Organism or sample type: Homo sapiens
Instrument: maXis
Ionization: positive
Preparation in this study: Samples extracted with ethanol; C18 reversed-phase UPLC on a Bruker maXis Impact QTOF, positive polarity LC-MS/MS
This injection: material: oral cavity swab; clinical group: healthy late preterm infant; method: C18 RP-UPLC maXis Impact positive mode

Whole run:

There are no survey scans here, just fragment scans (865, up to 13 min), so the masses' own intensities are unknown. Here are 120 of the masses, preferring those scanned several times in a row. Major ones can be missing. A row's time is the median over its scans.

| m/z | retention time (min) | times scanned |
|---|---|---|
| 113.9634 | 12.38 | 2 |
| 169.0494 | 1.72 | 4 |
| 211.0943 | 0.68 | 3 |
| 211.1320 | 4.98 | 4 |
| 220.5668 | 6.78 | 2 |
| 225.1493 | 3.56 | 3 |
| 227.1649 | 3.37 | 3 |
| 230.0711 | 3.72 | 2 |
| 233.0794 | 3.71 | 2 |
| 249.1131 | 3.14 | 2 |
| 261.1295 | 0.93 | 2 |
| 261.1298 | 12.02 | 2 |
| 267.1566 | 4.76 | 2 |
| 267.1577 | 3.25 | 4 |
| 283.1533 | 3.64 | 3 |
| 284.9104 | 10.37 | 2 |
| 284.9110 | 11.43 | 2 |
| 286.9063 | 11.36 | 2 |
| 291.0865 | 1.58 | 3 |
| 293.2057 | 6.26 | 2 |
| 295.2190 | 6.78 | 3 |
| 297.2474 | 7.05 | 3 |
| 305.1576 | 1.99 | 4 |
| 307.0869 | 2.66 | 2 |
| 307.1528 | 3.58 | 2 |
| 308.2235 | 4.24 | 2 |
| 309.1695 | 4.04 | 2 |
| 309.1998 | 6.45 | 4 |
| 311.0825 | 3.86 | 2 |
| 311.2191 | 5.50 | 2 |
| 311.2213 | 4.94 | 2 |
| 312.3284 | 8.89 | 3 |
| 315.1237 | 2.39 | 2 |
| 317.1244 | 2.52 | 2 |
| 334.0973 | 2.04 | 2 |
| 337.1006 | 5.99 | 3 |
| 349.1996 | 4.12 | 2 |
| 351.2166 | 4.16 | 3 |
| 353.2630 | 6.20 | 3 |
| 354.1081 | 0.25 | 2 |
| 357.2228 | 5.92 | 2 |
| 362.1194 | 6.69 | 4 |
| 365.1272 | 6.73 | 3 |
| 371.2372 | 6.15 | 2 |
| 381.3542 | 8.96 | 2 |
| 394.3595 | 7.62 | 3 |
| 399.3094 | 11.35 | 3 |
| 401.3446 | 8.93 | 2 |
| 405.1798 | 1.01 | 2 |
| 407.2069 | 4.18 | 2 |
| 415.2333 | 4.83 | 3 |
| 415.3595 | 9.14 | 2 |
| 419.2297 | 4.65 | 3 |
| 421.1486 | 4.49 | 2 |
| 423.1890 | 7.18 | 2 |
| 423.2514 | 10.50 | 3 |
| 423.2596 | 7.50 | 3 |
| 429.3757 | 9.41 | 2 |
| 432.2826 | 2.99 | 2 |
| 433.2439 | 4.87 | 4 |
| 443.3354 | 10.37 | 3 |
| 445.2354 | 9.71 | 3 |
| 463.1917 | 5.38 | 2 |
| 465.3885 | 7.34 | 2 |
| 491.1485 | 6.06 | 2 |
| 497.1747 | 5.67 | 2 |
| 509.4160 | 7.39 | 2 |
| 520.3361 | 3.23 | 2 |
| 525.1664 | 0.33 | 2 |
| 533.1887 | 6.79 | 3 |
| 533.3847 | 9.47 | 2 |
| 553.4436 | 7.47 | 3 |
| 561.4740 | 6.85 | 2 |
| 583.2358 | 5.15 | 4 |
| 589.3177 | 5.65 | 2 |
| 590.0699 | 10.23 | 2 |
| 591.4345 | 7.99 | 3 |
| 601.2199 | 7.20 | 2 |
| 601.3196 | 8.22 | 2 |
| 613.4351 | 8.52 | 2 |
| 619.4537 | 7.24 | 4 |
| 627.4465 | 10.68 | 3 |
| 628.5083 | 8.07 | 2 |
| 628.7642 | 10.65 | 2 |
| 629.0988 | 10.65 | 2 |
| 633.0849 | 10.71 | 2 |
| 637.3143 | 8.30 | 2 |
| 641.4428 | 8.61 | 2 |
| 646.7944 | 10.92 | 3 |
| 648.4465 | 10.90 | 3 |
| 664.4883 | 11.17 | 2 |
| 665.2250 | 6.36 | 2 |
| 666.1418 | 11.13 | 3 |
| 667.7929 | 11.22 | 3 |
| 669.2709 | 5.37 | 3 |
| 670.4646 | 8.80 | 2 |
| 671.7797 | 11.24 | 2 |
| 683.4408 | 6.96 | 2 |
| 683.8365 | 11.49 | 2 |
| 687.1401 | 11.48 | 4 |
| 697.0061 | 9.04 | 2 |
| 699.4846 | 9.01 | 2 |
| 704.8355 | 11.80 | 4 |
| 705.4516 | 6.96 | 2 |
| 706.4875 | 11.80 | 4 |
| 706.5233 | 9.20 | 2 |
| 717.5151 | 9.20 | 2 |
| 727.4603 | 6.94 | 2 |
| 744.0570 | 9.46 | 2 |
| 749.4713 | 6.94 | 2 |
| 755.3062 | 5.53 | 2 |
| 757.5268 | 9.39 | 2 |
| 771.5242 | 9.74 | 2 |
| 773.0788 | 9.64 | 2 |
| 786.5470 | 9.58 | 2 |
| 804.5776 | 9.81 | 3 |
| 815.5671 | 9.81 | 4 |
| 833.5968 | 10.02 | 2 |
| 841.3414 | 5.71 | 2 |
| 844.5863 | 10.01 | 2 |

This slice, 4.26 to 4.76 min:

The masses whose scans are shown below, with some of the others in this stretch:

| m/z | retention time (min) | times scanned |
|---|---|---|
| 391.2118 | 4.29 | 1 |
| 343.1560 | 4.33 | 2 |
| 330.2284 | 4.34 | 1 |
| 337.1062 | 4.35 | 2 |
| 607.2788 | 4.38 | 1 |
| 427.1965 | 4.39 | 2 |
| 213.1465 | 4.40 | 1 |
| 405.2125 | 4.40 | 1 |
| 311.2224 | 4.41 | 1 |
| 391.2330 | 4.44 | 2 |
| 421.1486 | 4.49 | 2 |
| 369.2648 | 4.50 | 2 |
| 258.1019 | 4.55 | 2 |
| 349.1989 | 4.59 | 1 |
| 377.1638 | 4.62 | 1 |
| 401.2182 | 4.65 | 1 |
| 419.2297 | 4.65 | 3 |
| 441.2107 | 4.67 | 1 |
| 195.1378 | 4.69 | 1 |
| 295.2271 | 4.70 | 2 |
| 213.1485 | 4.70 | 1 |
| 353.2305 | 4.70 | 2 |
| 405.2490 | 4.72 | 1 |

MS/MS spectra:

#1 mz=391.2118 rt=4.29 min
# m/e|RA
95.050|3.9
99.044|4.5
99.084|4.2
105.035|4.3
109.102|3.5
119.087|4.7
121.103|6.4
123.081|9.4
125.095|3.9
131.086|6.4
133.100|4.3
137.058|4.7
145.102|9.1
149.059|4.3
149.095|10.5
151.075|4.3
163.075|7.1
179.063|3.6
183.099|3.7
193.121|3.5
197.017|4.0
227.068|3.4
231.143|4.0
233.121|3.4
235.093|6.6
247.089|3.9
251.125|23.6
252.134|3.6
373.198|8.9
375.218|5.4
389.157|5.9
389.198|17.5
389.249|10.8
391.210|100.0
Best ion formula, uncertain: C22H31O6+. Confidence 0.53.
Annotated peaks:
  391.210 C22H31O6+ precursor
  373.198 C22H29O5+ (loss of H2O)
  251.125 C14H19O4+
  193.121 C12H17O2+
  163.075 C10H11O2+
  151.075 C9H11O2+
  149.095 C10H13O+
  149.059 C9H9O2+
  145.102 C11H13+
  137.058 C8H9O2+
  133.100 C10H13+
  131.086 C10H11+
  125.095 C8H13O+
  123.081 C8H11O+
  121.103 C9H13+
  119.087 C9H11+
  109.102 C8H13+
  105.035 C7H5O+
  99.044 C5H7O2+
  95.050 C6H7O+
Structure candidates for C22H30O6 [M+H]+, most likely first:
  C=C1C(=O)OC2C(O)C(C)=CCCC(C)=CCCC3(COC(C)=O)OC3CC12 (0.14)
  CC=C(C)C(=O)OC1C2=C(C)C(=O)OC2(OC(C)=O)CC2CCCC(C)C21C (0.06)
  CC1CC2C(C(O)CC3(C)C2CCC3(O)C(=O)O)C2(C)CC(=CO)C(=O)C=C12 (0.05)
  something else (0.75)

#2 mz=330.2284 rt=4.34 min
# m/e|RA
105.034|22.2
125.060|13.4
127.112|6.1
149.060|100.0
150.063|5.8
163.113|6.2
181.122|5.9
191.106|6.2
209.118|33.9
Best ion formula, uncertain: C17H32NO5+. This scan alone may not settle the call. Confidence 0.73.
Annotated peaks:
  181.122 C11H17O2+
  163.113 C11H15O+
  149.060 C9H9O2+
  127.112 C8H15O+
  125.060 C7H9O2+
  105.034 C7H5O+

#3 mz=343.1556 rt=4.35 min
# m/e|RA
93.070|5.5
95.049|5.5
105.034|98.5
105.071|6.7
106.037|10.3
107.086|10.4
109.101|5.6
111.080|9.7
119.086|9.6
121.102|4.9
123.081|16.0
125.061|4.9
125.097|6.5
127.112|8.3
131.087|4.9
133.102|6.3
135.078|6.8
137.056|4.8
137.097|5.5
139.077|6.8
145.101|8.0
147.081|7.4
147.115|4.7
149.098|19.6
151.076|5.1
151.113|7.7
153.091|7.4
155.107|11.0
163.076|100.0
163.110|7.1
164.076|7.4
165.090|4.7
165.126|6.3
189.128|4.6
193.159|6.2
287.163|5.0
Ion C20H23O5+, likely [M+H]+ of C20H22O5; structure open. Confidence 0.85.
Annotated peaks:
  287.163 C18H23O3+ (loss of C2O2)
  189.128 C13H17O+
  165.126 C11H17O+
  165.090 C10H13O2+
  163.110 C11H15O+
  163.076 C10H11O2+
  155.107 C9H15O2+
  153.091 C9H13O2+
  151.113 C10H15O+
  151.076 C9H11O2+
  149.098 C10H13O+
  147.115 C11H15+
  147.081 C10H11O+
  145.101 C11H13+
  139.077 C8H11O2+
  137.097 C9H13O+
  133.102 C10H13+
  131.087 C10H11+
  127.112 C8H15O+
  125.097 C8H13O+
  125.061 C7H9O2+
  123.081 C8H11O+
  121.102 C9H13+
  119.086 C9H11+
  111.080 C7H11O+
  109.101 C8H13+
  107.086 C8H11+
  105.071 C8H9+
  105.034 C7H5O+
  95.049 C6H7O+
  93.070 C7H9+
Structure candidates for C20H22O5 [M+H]+, most likely first:
  Di(propylene glycol) dibenzoate, CC(COCC(C)OC(=O)c1ccccc1)OC(=O)c1ccccc1 (0.21)
  3-(3-benzoyloxypropoxy)propyl benzoate, O=C(OCCCOCCCOC(=O)c1ccccc1)c1ccccc1 (0.04)
  something else (0.75)

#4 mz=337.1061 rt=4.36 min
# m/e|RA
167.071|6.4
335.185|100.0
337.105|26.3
Best ion formula, uncertain: C18H18NaO5+. This scan alone may not settle the call. Much of the strong signal is not assigned to this ion.

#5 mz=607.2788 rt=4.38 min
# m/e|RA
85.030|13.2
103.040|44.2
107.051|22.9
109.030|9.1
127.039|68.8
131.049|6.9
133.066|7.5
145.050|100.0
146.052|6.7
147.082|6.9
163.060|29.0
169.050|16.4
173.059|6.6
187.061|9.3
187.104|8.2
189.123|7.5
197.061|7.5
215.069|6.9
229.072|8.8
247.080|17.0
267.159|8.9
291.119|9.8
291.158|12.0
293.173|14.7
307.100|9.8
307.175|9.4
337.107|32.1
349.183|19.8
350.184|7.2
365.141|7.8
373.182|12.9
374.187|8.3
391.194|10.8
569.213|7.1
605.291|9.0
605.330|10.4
Ion C31H43O12+, likely [M+H]+ of C31H42O12; structure open. Confidence 0.88.
Annotated peaks:
  391.194 C18H31O9+
  373.182 C18H29O8+
  365.141 C15H25O10+
  307.175 C14H27O7+
  293.173 C17H25O4+
  291.158 C17H23O4+
  291.119 C23H15+
  267.159 C15H23O4+
  247.080 C10H15O7+
  229.072 C10H13O6+
  215.069 C13H11O3+
  197.061 C13H9O2+
  187.061 C8H11O5+
  173.059 C11H9O2+
  169.050 C8H9O4+
  163.060 C6H11O5+
  147.082 C10H11O+
  145.050 C6H9O4+
  133.066 C9H9O+
  131.049 C9H7O+
  127.039 C6H7O3+
  109.030 C6H5O2+
  107.051 C7H7O+
  103.040 C4H7O3+
  85.030 C4H5O2+
Structure candidates for C31H42O12 [M+H]+, most likely first:
  CC(O)(CC(=O)O)CC(=O)OCC1OC(OC(CCCCc2ccc(O)cc2)CCc2ccc(O)cc2)C(O)C(O)C1O (in silico) (0.13)
  something else (0.87)

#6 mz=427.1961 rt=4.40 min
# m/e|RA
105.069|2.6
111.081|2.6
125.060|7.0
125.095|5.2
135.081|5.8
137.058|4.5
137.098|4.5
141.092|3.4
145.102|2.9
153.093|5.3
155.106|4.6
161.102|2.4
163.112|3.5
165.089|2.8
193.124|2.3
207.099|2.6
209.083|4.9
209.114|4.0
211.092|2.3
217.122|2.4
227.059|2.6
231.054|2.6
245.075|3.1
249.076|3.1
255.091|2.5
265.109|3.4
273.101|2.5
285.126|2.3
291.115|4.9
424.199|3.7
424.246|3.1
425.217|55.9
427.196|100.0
Ion formula C19H32NaO9+; adduct and structure open. Another ion of the same compound would help confirm this.

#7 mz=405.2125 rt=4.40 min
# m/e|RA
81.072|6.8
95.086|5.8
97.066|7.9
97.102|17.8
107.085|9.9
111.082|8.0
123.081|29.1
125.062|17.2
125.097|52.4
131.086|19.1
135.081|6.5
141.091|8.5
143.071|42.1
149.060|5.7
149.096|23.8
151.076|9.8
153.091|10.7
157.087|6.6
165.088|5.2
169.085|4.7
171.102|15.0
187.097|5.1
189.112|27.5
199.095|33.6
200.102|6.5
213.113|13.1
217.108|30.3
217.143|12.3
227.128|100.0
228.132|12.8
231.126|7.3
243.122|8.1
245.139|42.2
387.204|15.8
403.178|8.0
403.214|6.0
Best ion formula, uncertain: C19H33O9+.
Annotated peaks:
  387.204 C19H31O8+ (loss of H2O)
  245.139 C12H21O5+
  243.122 C12H19O5+
  227.128 C12H19O4+
  217.143 C11H21O4+
  217.108 C10H17O5+
  213.113 C11H17O4+
  199.095 C10H15O4+
  189.112 C9H17O4+
  187.097 C9H15O4+
  171.102 C9H15O3+
  169.085 C9H13O3+
  157.087 C8H13O3+
  153.091 C9H13O2+
  151.076 C9H11O2+
  149.096 C10H13O+
  149.060 C9H9O2+
  143.071 C7H11O3+
  141.091 C8H13O2+
  135.081 C9H11O+
  131.086 C10H11+
  125.097 C8H13O+
  125.062 C7H9O2+
  123.081 C8H11O+
  111.082 C7H11O+
  107.085 C8H11+
  97.102 C7H13+
  97.066 C6H9O+
  95.086 C7H11+

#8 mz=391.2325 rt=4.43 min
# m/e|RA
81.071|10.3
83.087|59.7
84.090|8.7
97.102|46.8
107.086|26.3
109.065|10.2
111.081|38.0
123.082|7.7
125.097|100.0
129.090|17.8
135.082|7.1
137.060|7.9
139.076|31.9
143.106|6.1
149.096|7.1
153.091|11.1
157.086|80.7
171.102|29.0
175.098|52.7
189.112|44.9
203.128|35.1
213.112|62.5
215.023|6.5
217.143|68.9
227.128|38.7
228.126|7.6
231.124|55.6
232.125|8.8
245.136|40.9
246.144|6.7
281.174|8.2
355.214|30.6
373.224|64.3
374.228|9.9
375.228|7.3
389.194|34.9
Best ion formula, uncertain: C19H35O8+.
Annotated peaks:
  373.224 C19H33O7+ (loss of H2O)
  355.214 C19H31O6+ (loss of 2 H2O)
  281.174 C16H25O4+
  245.136 C12H21O5+
  231.124 C11H19O5+
  227.128 C12H19O4+
  217.143 C11H21O4+
  213.112 C11H17O4+
  203.128 C10H19O4+
  189.112 C9H17O4+
  175.098 C8H15O4+
  171.102 C9H15O3+
  157.086 C8H13O3+
  153.091 C9H13O2+
  149.096 C10H13O+
  143.106 C8H15O2+
  139.076 C8H11O2+
  137.060 C8H9O2+
  135.082 C9H11O+
  129.090 C7H13O2+
  125.097 C8H13O+
  123.082 C8H11O+
  111.081 C7H11O+
  109.065 C7H9O+
  107.086 C8H11+
  97.102 C7H13+
  83.087 C6H11+
  81.071 C6H9+

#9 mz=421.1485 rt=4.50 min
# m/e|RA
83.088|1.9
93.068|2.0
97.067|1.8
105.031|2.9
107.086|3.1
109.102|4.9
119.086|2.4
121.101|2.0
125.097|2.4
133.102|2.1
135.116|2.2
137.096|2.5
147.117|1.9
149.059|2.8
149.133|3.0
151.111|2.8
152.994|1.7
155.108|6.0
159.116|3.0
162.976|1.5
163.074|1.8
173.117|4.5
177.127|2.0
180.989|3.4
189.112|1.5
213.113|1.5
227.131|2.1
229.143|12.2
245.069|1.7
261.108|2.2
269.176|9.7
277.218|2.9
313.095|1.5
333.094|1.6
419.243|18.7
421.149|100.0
Best ion formula, uncertain: C19H26NaO9+. This scan alone may not settle the call. Confidence 0.72.
Annotated peaks:
  421.149 C19H26NaO9+ precursor
  313.095 C14H17O8+
  269.176 C15H25O4+
  261.108 C13H18NaO4+
  213.113 C11H17O4+
  189.112 C9H17O4+
  173.117 C9H17O3+
  155.108 C9H15O2+
  149.133 C11H17+
  147.117 C11H15+
  137.096 C9H13O+
  133.102 C10H13+
  125.097 C8H13O+
  121.101 C9H13+
  119.086 C9H11+
  109.102 C8H13+
  107.086 C8H11+
  105.031 C5H6NaO+
  97.067 C6H9O+

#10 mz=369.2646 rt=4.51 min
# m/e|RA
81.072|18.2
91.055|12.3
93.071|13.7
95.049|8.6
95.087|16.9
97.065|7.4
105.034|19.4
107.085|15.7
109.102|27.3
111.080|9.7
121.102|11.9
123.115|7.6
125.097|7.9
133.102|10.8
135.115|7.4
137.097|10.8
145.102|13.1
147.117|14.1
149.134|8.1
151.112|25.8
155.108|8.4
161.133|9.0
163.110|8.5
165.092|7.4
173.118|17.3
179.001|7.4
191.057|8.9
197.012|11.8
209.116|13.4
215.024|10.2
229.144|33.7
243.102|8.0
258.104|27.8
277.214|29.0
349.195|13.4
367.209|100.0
Best ion formula, uncertain: C21H37O5+. Confidence 0.53.
Annotated peaks:
  277.214 C18H29O2+ (loss of C3H8O3)
  229.144 C12H21O4+
  209.116 C12H17O3+
  173.118 C9H17O3+
  165.092 C10H13O2+
  161.133 C12H17+
  155.108 C9H15O2+
  151.112 C10H15O+
  149.134 C11H17+
  147.117 C11H15+
  145.102 C11H13+
  137.097 C9H13O+
  135.115 C10H15+
  133.102 C10H13+
  125.097 C8H13O+
  123.115 C9H15+
  121.102 C9H13+
  111.080 C7H11O+
  109.102 C8H13+
  107.085 C8H11+
  105.034 C7H5O+
  97.065 C6H9O+
  95.087 C7H11+
  95.049 C6H7O+
  93.071 C7H9+
  91.055 C7H7+
  81.072 C6H9+

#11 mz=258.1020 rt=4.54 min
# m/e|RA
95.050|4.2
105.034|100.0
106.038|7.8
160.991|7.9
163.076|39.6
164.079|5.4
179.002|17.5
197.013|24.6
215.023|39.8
Likely calcium adduct ion: CaC10H20NO4+. Confidence 0.52.

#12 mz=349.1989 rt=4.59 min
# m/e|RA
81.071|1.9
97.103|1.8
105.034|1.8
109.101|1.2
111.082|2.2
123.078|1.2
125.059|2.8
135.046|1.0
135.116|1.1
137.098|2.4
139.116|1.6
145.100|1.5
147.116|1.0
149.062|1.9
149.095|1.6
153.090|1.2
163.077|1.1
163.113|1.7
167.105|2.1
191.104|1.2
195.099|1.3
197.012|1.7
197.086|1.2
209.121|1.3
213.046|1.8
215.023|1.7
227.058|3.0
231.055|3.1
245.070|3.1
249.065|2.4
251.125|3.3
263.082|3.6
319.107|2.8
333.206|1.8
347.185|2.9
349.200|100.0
Best ion formula, uncertain: C20H29O5+. This scan alone may not settle the call.

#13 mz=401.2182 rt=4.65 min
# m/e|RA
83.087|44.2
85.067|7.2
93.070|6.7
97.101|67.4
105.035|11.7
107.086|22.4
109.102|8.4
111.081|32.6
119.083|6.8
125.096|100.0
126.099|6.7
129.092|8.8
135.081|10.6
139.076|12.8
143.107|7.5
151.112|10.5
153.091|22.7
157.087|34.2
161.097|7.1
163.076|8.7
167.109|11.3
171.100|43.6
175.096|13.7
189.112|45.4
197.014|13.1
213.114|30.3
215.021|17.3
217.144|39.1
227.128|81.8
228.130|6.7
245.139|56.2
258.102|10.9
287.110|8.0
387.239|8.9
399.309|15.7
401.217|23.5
Best ion formula, uncertain: C20H33O8+. Confidence 0.78.
Annotated peaks:
  401.217 C20H33O8+ precursor
  287.110 C13H19O7+
  245.139 C12H21O5+
  227.128 C12H19O4+
  217.144 C11H21O4+
  215.021 C8H7O7+
  213.114 C11H17O4+
  189.112 C9H17O4+
  175.096 C8H15O4+
  171.100 C9H15O3+
  167.109 C10H15O2+
  163.076 C10H11O2+
  161.097 C11H13O+
  157.087 C8H13O3+
  153.091 C9H13O2+
  151.112 C10H15O+
  143.107 C8H15O2+
  139.076 C8H11O2+
  135.081 C9H11O+
  129.092 C7H13O2+
  125.096 C8H13O+
  111.081 C7H11O+
  109.102 C8H13+
  107.086 C8H11+
  105.035 C7H5O+
  97.101 C7H13+
  93.070 C7H9+
  83.087 C6H11+

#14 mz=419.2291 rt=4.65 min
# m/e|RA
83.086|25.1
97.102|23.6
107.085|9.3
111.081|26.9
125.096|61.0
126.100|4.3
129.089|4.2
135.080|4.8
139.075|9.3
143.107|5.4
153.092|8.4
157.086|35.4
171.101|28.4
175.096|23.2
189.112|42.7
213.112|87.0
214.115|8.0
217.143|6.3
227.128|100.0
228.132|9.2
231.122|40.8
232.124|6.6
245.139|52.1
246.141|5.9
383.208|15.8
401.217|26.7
Best ion formula, uncertain: C20H35O9+. Another ion of the same compound would help confirm this. Confidence 0.84.
Annotated peaks:
  401.217 C20H33O8+ (loss of H2O)
  383.208 C20H31O7+ (loss of 2 H2O)
  245.139 C12H21O5+
  231.122 C11H19O5+
  227.128 C12H19O4+
  217.143 C11H21O4+
  213.112 C11H17O4+
  189.112 C9H17O4+
  175.096 C8H15O4+
  171.101 C9H15O3+
  157.086 C8H13O3+
  153.092 C9H13O2+
  143.107 C8H15O2+
  139.075 C8H11O2+
  135.080 C9H11O+
  125.096 C8H13O+
  111.081 C7H11O+
  107.085 C8H11+
  97.102 C7H13+
  83.086 C6H11+

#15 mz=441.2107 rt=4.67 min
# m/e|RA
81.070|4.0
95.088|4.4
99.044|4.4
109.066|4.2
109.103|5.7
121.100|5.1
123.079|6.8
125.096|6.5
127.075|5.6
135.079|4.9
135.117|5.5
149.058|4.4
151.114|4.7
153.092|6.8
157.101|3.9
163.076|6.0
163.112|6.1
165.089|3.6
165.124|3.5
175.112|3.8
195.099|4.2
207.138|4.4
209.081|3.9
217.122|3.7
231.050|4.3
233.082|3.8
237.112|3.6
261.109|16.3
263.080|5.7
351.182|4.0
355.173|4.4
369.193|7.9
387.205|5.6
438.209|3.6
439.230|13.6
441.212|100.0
Best ion formula, uncertain: C20H34NaO9+.
Annotated peaks:
  441.212 C20H34NaO9+ precursor
  387.205 C19H31O8+ (loss of CH3NaO)
  261.109 C13H18NaO4+
  233.082 C13H13O4+
  209.081 C11H13O4+
  195.099 C9H16NaO3+
  175.112 C12H15O+
  165.124 C9H18NaO+
  163.112 C11H15O+
  163.076 C10H11O2+
  153.092 C9H13O2+
  135.117 C10H15+
  125.096 C8H13O+
  109.103 C8H13+
  109.066 C7H9O+
  99.044 C5H7O2+
  81.070 C6H9+

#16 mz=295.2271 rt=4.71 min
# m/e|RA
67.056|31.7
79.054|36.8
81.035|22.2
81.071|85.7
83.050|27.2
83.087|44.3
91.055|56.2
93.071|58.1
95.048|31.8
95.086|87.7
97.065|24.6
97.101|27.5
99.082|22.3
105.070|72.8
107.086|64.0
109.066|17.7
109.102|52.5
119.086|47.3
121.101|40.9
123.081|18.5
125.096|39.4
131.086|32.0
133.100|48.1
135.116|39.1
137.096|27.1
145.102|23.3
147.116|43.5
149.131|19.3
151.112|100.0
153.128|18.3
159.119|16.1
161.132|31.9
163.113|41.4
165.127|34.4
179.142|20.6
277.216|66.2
Best ion formula, uncertain: C18H31O3+. Confidence 0.80.
Annotated peaks:
  277.216 C18H29O2+ (loss of H2O)
  179.142 C12H19O+
  165.127 C11H17O+
  163.113 C11H15O+
  161.132 C12H17+
  153.128 C10H17O+
  151.112 C10H15O+
  149.131 C11H17+
  147.116 C11H15+
  145.102 C11H13+
  137.096 C9H13O+
  135.116 C10H15+
  133.100 C10H13+
  131.086 C10H11+
  125.096 C8H13O+
  123.081 C8H11O+
  121.101 C9H13+
  119.086 C9H11+
  109.102 C8H13+
  109.066 C7H9O+
  107.086 C8H11+
  105.070 C8H9+
  99.082 C6H11O+
  97.101 C7H13+
  97.065 C6H9O+
  95.086 C7H11+
  95.048 C6H7O+
  93.071 C7H9+
  91.055 C7H7+
  83.087 C6H11+
  83.050 C5H7O+
  81.071 C6H9+
  79.054 C6H7+
  67.056 C5H7+

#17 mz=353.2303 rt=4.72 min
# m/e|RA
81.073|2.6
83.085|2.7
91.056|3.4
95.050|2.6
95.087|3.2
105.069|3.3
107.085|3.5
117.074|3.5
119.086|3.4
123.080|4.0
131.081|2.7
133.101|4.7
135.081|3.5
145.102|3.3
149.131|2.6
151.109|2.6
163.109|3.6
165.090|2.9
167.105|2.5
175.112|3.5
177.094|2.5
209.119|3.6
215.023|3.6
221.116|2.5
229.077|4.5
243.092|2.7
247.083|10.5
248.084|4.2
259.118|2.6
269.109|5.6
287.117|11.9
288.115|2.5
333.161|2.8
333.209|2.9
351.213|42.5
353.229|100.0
Best ion formula, uncertain: C20H33O5+. This scan alone may not settle the call.

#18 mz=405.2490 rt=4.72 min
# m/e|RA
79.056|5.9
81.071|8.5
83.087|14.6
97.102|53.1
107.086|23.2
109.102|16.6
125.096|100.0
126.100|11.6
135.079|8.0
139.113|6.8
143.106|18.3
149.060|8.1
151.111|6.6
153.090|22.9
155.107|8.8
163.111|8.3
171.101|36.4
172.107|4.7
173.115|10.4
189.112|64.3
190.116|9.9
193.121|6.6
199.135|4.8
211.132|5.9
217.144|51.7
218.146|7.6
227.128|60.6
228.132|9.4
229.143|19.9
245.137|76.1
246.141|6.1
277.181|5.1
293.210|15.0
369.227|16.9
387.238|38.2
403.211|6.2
Best ion formula, uncertain: C20H37O8+.
Annotated peaks:
  387.238 C20H35O7+ (loss of H2O)
  369.227 C20H33O6+ (loss of 2 H2O)
  293.210 C18H29O3+
  277.181 C17H25O3+
  245.137 C12H21O5+
  229.143 C12H21O4+
  227.128 C12H19O4+
  217.144 C11H21O4+
  211.132 C12H19O3+
  199.135 C11H19O3+
  193.121 C12H17O2+
  189.112 C9H17O4+
  173.115 C9H17O3+
  171.101 C9H15O3+
  163.111 C11H15O+
  155.107 C9H15O2+
  153.090 C9H13O2+
  151.111 C10H15O+
  149.060 C9H9O2+
  143.106 C8H15O2+
  139.113 C9H15O+
  135.079 C9H11O+
  125.096 C8H13O+
  109.102 C8H13+
  107.086 C8H11+
  97.102 C7H13+
  83.087 C6H11+
  81.071 C6H9+
  79.056 C6H7+

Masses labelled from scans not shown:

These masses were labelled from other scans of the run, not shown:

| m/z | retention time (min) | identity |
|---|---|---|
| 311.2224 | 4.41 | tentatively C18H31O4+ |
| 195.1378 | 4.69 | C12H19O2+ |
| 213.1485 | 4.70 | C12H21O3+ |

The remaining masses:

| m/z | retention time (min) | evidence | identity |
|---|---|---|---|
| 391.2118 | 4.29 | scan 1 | tentatively C22H31O6+ |
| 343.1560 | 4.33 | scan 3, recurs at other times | probably C20H22O5 [M+H]+ (perhaps background, or a peak's tail) |
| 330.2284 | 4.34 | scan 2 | tentatively C17H32NO5+ |
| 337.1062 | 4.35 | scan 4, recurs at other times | tentatively C18H18NaO5+ (the spectrum may be mixed) (perhaps background, or a peak's tail) |
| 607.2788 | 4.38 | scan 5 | probably C31H42O12 [M+H]+ |
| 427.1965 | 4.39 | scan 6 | probably C19H32NaO9+ |
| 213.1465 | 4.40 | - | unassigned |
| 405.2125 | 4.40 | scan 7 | tentatively C19H33O9+ |
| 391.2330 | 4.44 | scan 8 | tentatively C19H35O8+ |
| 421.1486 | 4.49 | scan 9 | tentatively C19H26NaO9+ |
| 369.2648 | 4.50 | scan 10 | tentatively C21H37O5+ |
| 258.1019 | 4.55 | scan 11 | probably a calcium adduct ion |
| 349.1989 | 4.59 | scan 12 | tentatively C20H29O5+ |
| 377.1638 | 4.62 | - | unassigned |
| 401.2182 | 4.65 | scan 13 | tentatively C20H33O8+ |
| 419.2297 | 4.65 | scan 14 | tentatively C20H35O9+ |
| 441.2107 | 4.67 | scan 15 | tentatively C20H34NaO9+ |
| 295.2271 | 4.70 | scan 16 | tentatively C18H31O3+ |
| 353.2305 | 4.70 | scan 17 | tentatively C20H33O5+ |
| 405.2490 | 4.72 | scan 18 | tentatively C20H37O8+ |